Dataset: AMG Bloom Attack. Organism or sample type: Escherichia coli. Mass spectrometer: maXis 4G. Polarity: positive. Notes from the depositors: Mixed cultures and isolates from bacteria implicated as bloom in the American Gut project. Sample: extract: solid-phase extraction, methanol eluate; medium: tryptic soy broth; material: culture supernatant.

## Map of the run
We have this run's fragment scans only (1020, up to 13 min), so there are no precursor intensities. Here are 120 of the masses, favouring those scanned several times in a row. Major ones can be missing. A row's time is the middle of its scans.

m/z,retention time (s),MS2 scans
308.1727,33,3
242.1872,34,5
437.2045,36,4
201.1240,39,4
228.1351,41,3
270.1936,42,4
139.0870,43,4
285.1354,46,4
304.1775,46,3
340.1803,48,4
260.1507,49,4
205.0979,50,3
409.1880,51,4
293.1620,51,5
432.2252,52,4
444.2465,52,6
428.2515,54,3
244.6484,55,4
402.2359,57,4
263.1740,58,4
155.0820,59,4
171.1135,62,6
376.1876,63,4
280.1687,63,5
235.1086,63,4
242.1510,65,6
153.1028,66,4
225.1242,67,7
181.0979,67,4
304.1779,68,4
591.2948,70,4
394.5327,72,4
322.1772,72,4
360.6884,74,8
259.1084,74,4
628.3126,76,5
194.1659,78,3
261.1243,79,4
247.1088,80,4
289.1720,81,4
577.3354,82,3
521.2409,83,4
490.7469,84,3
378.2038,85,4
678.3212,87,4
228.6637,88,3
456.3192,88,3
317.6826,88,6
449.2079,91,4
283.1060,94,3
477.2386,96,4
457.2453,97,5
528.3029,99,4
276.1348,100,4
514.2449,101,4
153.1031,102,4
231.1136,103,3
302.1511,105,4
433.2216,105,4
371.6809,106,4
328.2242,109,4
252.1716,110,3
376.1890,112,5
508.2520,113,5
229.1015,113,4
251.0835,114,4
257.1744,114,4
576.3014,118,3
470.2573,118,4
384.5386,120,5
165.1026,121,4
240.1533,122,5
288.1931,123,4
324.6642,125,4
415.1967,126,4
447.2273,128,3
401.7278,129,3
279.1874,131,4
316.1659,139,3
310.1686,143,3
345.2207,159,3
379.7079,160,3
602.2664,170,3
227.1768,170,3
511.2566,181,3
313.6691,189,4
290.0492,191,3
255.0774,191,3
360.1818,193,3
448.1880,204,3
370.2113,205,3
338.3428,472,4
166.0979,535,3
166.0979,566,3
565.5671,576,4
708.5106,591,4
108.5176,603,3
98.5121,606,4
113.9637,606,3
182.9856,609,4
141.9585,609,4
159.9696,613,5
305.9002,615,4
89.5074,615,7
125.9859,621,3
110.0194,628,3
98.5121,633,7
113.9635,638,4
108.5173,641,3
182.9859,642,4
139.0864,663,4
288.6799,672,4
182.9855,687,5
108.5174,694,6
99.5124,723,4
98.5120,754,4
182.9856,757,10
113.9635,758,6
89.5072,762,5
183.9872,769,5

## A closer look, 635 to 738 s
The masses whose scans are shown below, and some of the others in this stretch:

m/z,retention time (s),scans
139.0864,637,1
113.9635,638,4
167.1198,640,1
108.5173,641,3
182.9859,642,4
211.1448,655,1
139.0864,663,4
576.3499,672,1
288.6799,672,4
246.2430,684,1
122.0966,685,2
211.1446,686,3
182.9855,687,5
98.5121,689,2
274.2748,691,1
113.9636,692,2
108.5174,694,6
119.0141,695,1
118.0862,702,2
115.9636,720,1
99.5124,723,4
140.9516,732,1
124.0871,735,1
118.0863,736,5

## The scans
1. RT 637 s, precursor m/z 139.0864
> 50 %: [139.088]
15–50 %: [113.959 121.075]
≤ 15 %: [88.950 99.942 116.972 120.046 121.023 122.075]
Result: The ion is C7H11N2O+. A better scan would help confirm this.

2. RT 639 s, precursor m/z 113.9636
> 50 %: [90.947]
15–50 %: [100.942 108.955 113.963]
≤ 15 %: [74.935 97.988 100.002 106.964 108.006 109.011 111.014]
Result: Likely inorganic or metal-containing ion.

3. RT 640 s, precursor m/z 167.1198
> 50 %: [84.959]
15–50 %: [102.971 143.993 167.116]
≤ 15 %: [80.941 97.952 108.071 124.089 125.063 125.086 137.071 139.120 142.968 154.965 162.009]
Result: Best ion formula, uncertain: C9H15N2O+. A better scan would help confirm this. Much of the strong signal is not assigned to this ion.

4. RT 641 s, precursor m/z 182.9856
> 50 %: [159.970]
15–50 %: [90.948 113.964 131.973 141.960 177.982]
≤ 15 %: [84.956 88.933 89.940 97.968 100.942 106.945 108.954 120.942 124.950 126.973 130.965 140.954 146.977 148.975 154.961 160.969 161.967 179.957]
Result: Likely inorganic or metal-containing ion.

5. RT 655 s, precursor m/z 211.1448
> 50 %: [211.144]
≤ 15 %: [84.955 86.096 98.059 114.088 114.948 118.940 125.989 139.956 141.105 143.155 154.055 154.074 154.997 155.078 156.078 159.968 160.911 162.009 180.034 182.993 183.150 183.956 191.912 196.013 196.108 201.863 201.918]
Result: Best ion formula, uncertain: C11H19N2O2+.

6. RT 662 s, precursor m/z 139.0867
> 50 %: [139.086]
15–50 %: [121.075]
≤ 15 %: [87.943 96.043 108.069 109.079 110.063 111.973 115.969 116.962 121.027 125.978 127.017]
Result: Ion C7H11N2O+, likely [M+H]+ of C7H10N2O; structure open.

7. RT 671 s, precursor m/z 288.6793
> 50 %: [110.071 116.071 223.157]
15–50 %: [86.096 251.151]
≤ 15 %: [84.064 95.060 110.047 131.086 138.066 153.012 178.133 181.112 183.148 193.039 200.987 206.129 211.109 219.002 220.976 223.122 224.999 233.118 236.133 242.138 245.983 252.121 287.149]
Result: Low-mass fragments fit 86.096 C5H12N+. No confident formula. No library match.

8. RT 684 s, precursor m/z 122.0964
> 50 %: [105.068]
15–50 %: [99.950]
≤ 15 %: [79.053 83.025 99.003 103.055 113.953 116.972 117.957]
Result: The ion is C8H12N+. A better scan would help confirm this.

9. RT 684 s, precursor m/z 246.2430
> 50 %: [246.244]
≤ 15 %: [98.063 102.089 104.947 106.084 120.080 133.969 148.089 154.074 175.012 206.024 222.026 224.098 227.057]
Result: Best ion formula, uncertain: C14H32NO2+.

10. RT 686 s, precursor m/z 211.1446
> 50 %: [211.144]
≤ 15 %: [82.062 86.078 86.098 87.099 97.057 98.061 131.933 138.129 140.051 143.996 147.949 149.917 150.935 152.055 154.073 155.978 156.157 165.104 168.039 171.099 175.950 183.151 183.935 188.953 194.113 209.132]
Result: Ion C11H19N2O2+, likely [M+H]+ of C11H18N2O2; structure open.

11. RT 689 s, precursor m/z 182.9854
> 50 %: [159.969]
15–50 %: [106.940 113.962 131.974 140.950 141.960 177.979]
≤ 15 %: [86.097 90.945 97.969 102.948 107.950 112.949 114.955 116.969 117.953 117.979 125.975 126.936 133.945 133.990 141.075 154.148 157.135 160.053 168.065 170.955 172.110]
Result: Likely inorganic or metal-containing ion. A better scan would help confirm this.

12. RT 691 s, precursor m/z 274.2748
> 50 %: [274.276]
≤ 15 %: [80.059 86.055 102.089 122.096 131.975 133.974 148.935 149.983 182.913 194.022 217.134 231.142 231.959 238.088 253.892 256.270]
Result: The ion is C16H36NO2+. A better scan would help confirm this.

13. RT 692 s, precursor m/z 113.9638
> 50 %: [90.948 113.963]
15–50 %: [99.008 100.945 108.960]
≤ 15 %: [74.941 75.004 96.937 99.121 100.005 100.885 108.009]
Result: Likely inorganic or metal-containing ion.

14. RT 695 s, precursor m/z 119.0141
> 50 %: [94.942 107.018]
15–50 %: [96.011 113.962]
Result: Likely inorganic or metal-containing ion. A better scan would help confirm this.

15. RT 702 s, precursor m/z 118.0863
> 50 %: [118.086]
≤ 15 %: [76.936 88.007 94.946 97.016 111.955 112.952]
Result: Best ion formula, uncertain: C5H12NO2+.

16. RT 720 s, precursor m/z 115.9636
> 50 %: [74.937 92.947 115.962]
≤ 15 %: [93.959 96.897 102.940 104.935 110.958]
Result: Likely inorganic or metal-containing ion.

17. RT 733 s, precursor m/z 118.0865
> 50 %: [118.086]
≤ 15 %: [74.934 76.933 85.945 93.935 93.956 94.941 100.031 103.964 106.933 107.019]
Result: Best ion formula, uncertain: C5H12NO2+.

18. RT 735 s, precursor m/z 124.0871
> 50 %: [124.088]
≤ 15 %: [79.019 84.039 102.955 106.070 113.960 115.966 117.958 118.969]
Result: Best ion formula, uncertain: C6H10N3+. A better scan would help confirm this.

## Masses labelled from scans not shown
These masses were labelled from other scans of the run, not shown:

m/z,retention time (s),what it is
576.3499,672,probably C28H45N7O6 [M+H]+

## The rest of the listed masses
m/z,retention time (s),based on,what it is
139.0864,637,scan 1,probably C7H11N2O+
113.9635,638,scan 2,probably an inorganic or metal-containing ion
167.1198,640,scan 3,tentatively C9H15N2O+ (the spectrum may be mixed)
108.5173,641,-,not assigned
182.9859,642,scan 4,probably an inorganic or metal-containing ion
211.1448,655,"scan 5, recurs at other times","tentatively C11H19N2O2+ (perhaps background, or a peak's tail)"
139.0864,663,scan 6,probably C7H10N2O [M+H]+
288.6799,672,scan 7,not assigned
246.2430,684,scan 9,tentatively C14H32NO2+
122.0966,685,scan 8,probably C8H12N+
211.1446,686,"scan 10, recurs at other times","probably C11H18N2O2 [M+H]+ (perhaps background, or a peak's tail)"
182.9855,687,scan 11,probably an inorganic or metal-containing ion
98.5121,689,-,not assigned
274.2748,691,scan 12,probably C16H36NO2+
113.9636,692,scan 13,probably an inorganic or metal-containing ion
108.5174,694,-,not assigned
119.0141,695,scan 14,probably an inorganic or metal-containing ion
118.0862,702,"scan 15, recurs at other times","tentatively C5H12NO2+ (perhaps background, or a peak's tail)"
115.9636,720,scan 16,probably an inorganic or metal-containing ion
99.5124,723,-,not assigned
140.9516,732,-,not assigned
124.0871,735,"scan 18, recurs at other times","tentatively C6H10N3+ (perhaps background, or a peak's tail)"
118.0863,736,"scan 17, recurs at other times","tentatively C5H12NO2+ (perhaps background, or a peak's tail)"